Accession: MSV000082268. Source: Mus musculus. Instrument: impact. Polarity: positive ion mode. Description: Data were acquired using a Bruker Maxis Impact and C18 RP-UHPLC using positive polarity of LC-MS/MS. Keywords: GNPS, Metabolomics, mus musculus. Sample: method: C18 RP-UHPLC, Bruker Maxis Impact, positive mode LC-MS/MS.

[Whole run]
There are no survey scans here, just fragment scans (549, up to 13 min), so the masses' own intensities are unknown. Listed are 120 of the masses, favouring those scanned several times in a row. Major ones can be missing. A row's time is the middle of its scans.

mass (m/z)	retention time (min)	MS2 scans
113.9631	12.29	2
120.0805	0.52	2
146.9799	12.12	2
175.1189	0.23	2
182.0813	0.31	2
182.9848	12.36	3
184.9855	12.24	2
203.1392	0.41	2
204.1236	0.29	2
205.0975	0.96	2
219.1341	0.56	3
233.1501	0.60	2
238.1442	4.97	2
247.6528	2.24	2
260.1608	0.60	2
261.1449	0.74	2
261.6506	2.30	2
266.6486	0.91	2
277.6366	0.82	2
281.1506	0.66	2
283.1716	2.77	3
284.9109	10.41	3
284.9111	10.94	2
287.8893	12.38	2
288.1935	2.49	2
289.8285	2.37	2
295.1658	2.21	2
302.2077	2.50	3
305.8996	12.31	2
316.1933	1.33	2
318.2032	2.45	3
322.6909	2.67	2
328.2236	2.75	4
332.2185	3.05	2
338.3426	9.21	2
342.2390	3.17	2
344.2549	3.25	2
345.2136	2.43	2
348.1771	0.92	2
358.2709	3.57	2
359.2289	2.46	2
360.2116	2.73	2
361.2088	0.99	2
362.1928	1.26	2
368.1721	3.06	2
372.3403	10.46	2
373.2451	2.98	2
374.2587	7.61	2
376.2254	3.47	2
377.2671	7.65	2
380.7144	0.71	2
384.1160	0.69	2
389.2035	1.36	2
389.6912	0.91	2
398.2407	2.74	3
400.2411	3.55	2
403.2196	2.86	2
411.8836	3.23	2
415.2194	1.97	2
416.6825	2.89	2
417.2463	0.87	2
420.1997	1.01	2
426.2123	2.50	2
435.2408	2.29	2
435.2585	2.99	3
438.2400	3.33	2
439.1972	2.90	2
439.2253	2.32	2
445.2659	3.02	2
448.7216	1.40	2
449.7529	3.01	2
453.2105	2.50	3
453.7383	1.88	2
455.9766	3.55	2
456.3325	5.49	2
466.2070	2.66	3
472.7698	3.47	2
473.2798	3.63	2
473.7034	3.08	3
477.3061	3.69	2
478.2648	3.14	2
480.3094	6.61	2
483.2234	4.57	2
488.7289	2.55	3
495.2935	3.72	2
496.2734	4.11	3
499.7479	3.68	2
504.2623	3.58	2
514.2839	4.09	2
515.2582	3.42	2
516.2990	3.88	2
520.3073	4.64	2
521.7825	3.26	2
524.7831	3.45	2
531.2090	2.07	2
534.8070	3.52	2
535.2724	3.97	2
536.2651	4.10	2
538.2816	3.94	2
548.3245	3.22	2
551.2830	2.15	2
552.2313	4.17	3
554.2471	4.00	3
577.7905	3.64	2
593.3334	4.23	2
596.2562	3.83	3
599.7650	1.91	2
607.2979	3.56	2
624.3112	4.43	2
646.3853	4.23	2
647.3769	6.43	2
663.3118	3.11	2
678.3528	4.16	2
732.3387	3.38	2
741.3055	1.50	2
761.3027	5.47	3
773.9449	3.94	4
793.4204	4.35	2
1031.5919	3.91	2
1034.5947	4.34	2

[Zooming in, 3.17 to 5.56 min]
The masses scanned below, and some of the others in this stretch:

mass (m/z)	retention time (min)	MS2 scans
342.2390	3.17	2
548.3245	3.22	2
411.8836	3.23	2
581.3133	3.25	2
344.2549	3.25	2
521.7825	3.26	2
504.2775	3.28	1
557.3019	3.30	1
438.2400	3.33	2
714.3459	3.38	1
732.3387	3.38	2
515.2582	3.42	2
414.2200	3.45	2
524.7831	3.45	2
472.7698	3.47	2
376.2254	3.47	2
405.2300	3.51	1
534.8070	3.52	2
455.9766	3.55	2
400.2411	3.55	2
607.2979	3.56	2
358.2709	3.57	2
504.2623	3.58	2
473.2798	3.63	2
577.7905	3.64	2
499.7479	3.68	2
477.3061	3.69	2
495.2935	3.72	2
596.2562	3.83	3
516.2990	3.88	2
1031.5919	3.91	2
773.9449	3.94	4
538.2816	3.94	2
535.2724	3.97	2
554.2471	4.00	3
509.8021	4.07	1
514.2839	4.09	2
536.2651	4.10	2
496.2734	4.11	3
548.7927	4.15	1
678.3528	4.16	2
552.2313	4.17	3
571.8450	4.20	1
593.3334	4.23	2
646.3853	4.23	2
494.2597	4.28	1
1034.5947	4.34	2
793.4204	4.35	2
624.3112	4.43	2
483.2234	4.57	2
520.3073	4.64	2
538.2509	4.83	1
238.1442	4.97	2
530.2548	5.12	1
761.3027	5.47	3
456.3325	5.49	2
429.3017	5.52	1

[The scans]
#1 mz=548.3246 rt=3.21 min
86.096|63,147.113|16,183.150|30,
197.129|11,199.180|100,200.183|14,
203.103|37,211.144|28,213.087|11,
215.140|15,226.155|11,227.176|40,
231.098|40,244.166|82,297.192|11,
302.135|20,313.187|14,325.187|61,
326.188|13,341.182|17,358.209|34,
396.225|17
Ion formula probably C27H50NO8S+. This spectrum alone may not be enough to confirm it. Some main peaks are unassigned, so the spectrum may be mixed.

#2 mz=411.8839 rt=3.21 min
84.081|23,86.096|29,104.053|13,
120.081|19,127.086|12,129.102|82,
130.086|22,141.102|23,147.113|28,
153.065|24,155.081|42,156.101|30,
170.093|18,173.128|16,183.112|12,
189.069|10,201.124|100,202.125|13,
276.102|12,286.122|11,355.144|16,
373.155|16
Low-mass fragments fit 155.081 C7H11N2O2+, 147.113 C6H15N2O2+, 141.102 C7H13N2O+, 130.086 C6H12NO2+, 86.096 C5H12N+, 84.081 C5H10N+. Often a marker: 86.096 (leucine or isoleucine immonium), 84.081 (lysine or pipecolate immonium); isomers are possible. No confident formula. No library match.

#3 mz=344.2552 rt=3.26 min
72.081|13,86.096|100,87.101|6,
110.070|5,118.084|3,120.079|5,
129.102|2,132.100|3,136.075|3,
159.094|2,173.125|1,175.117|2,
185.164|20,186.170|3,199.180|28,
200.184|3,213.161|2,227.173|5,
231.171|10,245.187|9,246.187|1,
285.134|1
Likely formula C17H33N3O4 ([M+H]+, ion C17H34N3O4+).
Peaks:
  72.081 = C4H10N+
  86.096 = C5H12N+
  110.070 = C5H8N3+
  185.164 = C10H21N2O+
  199.180 = C11H23N2O+
  231.171 = C11H23N2O3+
  245.187 = C12H25N2O3+ loss of C5H9NO
Candidates for C17H33N3O4 [M+H]+, with the chance of each:
  Val-Ile-Ile, CCC(C)C(NC(=O)C(NC(=O)C(N)C(C)C)C(C)CC)C(=O)O, p=0.06
  Val-Ile-Leu, CCC(C)C(NC(=O)C(N)C(C)C)C(=O)NC(CC(C)C)C(=O)O, p=0.04
  Val-Leu-Ile, CCC(C)C(NC(=O)C(CC(C)C)NC(=O)C(N)C(C)C)C(=O)O, p=0.03
  something else, p=0.87

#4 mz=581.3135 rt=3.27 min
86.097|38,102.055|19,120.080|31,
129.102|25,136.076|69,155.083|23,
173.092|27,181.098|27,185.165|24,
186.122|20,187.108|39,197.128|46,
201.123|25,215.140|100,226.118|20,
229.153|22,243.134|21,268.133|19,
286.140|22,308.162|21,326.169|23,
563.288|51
Low-mass fragments fit 136.076 C8H10NO+, 102.055 C4H8NO2+, 86.097 C5H12N+. Often a marker: 136.076 (tyrosine immonium), 86.097 (leucine or isoleucine immonium); isomers are possible. No confident formula. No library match.

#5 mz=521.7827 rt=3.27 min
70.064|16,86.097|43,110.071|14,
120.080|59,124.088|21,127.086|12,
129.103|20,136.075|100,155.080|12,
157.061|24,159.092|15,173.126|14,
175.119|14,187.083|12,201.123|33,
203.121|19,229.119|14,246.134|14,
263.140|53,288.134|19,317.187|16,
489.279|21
Low-mass fragments fit 159.092 C10H11N2+, 136.075 C8H10NO+, 86.097 C5H12N+. Often a marker: 136.075 (tyrosine immonium), 86.097 (leucine or isoleucine immonium); isomers are possible. No confident formula. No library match.

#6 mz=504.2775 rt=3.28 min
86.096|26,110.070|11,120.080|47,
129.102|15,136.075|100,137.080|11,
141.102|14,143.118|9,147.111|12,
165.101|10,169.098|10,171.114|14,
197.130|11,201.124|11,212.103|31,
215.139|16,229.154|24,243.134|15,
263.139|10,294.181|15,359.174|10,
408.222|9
Low-mass fragments fit 143.118 C7H15N2O+, 141.102 C7H13N2O+, 136.075 C8H10NO+, 86.096 C5H12N+. Often a marker: 136.075 (tyrosine immonium), 86.096 (leucine or isoleucine immonium); isomers are possible. No confident formula. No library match.

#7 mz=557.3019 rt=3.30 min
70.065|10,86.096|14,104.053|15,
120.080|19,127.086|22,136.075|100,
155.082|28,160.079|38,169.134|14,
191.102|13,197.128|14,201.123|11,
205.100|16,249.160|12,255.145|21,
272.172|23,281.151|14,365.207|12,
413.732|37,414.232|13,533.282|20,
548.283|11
Low-mass fragments fit 169.134 C9H17N2O+, 155.082 C7H11N2O2+, 86.096 C5H12N+, 70.065 C4H8N+. No confident formula. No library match.

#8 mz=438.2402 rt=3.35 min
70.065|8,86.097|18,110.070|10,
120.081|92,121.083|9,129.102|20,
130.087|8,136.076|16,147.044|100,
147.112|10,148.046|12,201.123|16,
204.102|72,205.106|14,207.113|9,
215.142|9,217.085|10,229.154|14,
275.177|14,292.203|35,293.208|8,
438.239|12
[M+H]+ of C25H31N3O4; best candidate, uncertain: Dicoumaroyl Spermidine, O=C(C=Cc1ccc(O)cc1)NCCCCNCCCNC(=O)C=Cc1ccc(O)cc1.
Peaks:
  70.065 = C4H8N+
  86.097 = C5H12N+
  130.087 = C6H12NO2+
  136.076 = C8H10NO+
  147.044 = C9H7O2+
  147.112 = C6H15N2O2+
  201.123 = C9H17N2O3+
  204.102 = C12H14NO2+
  207.113 = C11H15N2O2+
  217.085 = C13H13O3+
  229.154 = C11H21N2O3+
  438.239 = precursor
Candidates for C25H31N3O4 [M+H]+, with the chance of each:
  Dicoumaroyl Spermidine, O=C(C=Cc1ccc(O)cc1)NCCCCNCCCNC(=O)C=Cc1ccc(O)cc1, p=0.58
  O=C1CC(c2ccc(O)cc2)NCCCN(C(=O)C=Cc2ccc(O)cc2)CCCCN1, p=0.14
  something else, p=0.28

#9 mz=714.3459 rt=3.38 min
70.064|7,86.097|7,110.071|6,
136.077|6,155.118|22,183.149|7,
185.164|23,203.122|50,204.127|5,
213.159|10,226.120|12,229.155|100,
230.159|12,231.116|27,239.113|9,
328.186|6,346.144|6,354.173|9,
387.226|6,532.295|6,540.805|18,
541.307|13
Likely formula C34H47N7O10 ([M+H]+, ion C34H48N7O10+). A better scan would help confirm this.
Peaks:
  70.064 = C4H8N+
  86.097 = C5H12N+
  110.071 = C5H8N3+
  155.118 = C8H15N2O+
  183.149 = C10H19N2O+
  185.164 = C10H21N2O+
  213.159 = C11H21N2O2+
  226.120 = C12H18O4+•
  229.155 = C11H21N2O3+
  231.116 = C18H15+
  328.186 = C15H26N3O5+
  354.173 = C10H24N7O7+
  532.295 = C23H42N5O9+

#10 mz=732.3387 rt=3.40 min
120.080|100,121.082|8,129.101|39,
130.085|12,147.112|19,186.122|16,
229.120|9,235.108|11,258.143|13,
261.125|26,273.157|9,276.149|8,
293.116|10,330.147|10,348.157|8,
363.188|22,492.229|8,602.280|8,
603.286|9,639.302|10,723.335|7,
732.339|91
No confident formula. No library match.

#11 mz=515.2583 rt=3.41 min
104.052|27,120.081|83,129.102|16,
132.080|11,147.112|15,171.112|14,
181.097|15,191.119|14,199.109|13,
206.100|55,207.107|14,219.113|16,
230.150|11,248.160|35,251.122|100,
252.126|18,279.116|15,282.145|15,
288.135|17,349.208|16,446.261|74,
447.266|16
Low-mass fragments fit 171.112 C8H15N2O2+, 147.112 C6H15N2O2+. No confident formula. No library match.

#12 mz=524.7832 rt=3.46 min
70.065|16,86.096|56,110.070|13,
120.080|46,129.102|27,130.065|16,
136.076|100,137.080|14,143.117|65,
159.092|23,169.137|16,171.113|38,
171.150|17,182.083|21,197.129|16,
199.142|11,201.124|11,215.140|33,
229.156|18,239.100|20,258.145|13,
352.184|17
Low-mass fragments fit 159.092 C10H11N2+, 136.076 C8H10NO+, 130.065 C9H8N+, 110.070 C5H8N3+, 86.096 C5H12N+, 70.065 C4H8N+. Often a marker: 159.092 (tryptophan immonium), 136.076 (tyrosine immonium), 130.065 (indole methylene); isomers are possible. No confident formula. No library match.

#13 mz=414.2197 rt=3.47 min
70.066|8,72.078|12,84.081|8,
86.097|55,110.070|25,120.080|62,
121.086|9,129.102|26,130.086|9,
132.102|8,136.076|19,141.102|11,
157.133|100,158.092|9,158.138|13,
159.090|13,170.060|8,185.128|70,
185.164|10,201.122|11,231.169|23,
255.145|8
Low-mass fragments fit 158.092 C6H12N3O2+, 141.102 C7H13N2O+, 136.076 C8H10NO+, 132.102 C6H14NO2+, 130.086 C6H12NO2+, 86.097 C5H12N+, 84.081 C5H10N+, 70.066 C4H8N+. Often a marker: 136.076 (tyrosine immonium); isomers are possible. No confident formula. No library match.

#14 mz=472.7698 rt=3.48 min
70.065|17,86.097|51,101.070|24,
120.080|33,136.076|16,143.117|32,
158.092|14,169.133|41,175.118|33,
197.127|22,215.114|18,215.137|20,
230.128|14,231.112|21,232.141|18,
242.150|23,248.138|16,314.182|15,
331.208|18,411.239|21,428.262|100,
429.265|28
Low-mass fragments fit 158.092 C6H12N3O2+, 136.076 C8H10NO+, 86.097 C5H12N+, 70.065 C4H8N+. Often a marker: 136.076 (tyrosine immonium), 86.097 (leucine or isoleucine immonium), 70.065 (proline immonium); isomers are possible. No confident formula. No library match.

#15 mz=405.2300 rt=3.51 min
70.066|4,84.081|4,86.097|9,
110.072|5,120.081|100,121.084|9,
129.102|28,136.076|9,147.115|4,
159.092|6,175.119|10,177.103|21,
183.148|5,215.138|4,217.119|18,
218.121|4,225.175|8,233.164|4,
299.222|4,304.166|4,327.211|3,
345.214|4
Low-mass fragments fit 159.092 C10H11N2+, 136.076 C8H10NO+, 86.097 C5H12N+. No confident formula. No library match.

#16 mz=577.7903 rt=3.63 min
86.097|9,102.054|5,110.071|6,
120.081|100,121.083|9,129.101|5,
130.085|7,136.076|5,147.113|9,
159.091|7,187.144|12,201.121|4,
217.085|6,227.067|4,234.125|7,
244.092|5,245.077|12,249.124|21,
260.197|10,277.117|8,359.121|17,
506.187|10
Low-mass fragments fit 159.091 C10H11N2+, 147.113 C6H15N2O2+, 110.071 C5H8N3+, 86.097 C5H12N+. No confident formula. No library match.

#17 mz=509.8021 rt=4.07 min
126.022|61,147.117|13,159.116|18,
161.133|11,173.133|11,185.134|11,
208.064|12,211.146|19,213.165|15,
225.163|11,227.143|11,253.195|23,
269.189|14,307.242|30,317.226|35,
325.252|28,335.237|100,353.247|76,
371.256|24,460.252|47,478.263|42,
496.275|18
Low-mass fragments fit 173.133 C13H17+, 161.133 C12H17+, 159.116 C12H15+, 147.117 C11H15+. No confident formula. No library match.

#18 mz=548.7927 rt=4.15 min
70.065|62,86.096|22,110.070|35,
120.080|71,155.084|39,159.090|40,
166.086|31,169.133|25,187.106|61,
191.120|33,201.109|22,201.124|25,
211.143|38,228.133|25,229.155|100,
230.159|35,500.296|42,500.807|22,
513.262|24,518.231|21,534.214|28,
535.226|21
Low-mass fragments fit 86.096 C5H12N+, 70.065 C4H8N+. Often a marker: 86.096 (leucine or isoleucine immonium), 70.065 (proline immonium); isomers are possible. No confident formula. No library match.

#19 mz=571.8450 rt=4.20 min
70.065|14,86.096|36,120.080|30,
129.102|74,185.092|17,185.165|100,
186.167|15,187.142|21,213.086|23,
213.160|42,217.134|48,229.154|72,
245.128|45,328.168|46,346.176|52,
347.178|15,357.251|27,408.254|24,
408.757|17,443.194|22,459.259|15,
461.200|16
Low-mass fragments fit 86.096 C5H12N+, 70.065 C4H8N+. Often a marker: 86.096 (leucine or isoleucine immonium); isomers are possible. No confident formula. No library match.

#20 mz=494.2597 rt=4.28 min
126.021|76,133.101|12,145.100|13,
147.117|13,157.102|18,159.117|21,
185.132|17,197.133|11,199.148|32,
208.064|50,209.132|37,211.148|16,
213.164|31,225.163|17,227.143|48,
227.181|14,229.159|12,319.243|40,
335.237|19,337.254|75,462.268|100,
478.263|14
Ion formula probably C26H40NO6S+. A better scan would help confirm this.
Peaks:
  126.021 = C2H8NO3S+
  133.101 = C10H13+
  145.100 = C11H13+
  147.117 = C11H15+
  157.102 = C12H13+
  159.117 = C12H15+
  185.132 = C14H17+
  197.133 = C15H17+
  199.148 = C15H19+
  208.064 = C7H14NO4S+
  209.132 = C16H17+
  211.148 = C16H19+
  213.164 = C16H21+
  225.163 = C17H21+
  227.143 = C16H19O+
  229.159 = C16H21O+
  319.243 = C24H31+
  335.237 = C24H31O+
  337.254 = C24H33O+

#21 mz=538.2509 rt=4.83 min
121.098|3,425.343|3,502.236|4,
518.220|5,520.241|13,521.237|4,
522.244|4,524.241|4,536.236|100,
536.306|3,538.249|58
No confident formula. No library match.

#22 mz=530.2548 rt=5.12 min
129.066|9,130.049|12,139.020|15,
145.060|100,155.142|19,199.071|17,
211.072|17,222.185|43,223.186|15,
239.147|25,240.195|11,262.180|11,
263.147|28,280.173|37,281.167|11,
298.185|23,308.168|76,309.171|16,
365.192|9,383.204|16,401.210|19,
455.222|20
Precursor loses C2H5NO2 to 455.222, C5H7NO3 to 401.210. Low-mass fragments fit 145.060 C5H9N2O3+, 130.049 C5H8NO3+, 129.066 C5H9N2O2+. No confident formula. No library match.

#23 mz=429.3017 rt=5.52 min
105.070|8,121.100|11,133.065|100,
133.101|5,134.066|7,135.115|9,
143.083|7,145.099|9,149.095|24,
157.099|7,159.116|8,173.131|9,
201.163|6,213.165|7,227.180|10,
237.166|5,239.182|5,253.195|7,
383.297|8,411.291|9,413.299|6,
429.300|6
The ion is C27H41O4+. A better scan would help confirm this.
Peaks:
  105.070 = C8H9+
  133.065 = C9H9O+
  133.101 = C10H13+
  149.095 = C10H13O+
  159.116 = C12H15+
  201.163 = C15H21+
  227.180 = C17H23+
  253.195 = C19H25+
  429.300 = precursor

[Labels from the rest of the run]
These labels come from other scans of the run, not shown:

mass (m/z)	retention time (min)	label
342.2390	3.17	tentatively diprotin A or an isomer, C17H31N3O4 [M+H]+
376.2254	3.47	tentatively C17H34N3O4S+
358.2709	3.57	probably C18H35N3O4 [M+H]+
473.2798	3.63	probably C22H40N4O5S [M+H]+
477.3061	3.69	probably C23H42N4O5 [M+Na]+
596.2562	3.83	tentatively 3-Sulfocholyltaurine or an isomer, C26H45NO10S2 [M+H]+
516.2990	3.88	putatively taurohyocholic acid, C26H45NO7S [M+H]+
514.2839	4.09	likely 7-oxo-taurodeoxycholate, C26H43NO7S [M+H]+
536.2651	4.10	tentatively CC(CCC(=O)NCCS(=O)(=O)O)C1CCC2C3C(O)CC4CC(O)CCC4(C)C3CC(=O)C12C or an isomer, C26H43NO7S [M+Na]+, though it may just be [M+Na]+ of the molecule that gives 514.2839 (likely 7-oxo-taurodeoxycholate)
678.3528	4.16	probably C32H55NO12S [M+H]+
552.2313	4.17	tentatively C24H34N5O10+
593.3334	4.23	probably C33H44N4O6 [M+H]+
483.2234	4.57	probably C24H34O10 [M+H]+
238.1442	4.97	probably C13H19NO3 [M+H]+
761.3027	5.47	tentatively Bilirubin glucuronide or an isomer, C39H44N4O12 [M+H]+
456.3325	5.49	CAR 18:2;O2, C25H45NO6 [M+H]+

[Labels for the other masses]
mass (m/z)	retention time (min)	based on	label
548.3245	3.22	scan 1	tentatively C27H50NO8S+ (the spectrum may be mixed)
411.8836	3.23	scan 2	unknown
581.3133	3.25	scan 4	unknown
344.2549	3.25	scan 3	probably C17H33N3O4 [M+H]+
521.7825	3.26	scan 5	unknown
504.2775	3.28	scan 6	unknown
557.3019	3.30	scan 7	unknown
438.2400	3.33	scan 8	tentatively Dicoumaroyl Spermidine, C25H31N3O4 [M+H]+
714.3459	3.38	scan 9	probably C34H47N7O10 [M+H]+
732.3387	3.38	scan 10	unknown
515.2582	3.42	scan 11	unknown
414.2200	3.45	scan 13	unknown
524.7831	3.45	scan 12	unknown
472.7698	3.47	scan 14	unknown
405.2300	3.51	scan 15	unknown
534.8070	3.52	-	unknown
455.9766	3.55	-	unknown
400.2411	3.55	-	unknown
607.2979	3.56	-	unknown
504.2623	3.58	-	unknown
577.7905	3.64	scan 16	unknown
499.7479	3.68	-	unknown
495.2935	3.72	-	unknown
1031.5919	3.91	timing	probably [2M+H]+ of the molecule that gives 516.2990 (putatively taurohyocholic acid)
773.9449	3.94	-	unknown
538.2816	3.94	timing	probably [M+Na]+ of the molecule that gives 516.2990 (putatively taurohyocholic acid)
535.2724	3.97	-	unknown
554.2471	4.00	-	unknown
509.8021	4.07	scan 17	unknown
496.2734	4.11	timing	probably [M+H-H2O]+ of the molecule that gives 514.2839 (likely 7-oxo-taurodeoxycholate)
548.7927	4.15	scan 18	unknown
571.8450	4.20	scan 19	unknown
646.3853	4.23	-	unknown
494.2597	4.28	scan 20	tentatively C26H40NO6S+
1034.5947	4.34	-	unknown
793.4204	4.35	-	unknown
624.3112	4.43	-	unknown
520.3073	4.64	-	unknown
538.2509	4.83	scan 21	unknown
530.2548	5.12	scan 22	unknown
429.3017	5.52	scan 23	probably C27H41O4+

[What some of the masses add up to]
- At 3.88 min, 3 masses probably come from one molecule, putatively taurohyocholic acid (C26H45NO7S): 516.2990 [M+H]+, 538.2816 [M+Na]+ and 1031.5919 [2M+H]+.
- At 4.09 min, 2 masses probably come from one molecule, likely 7-oxo-taurodeoxycholate (C26H43NO7S): 514.2839 [M+H]+ and 496.2734 [M+H-H2O]+.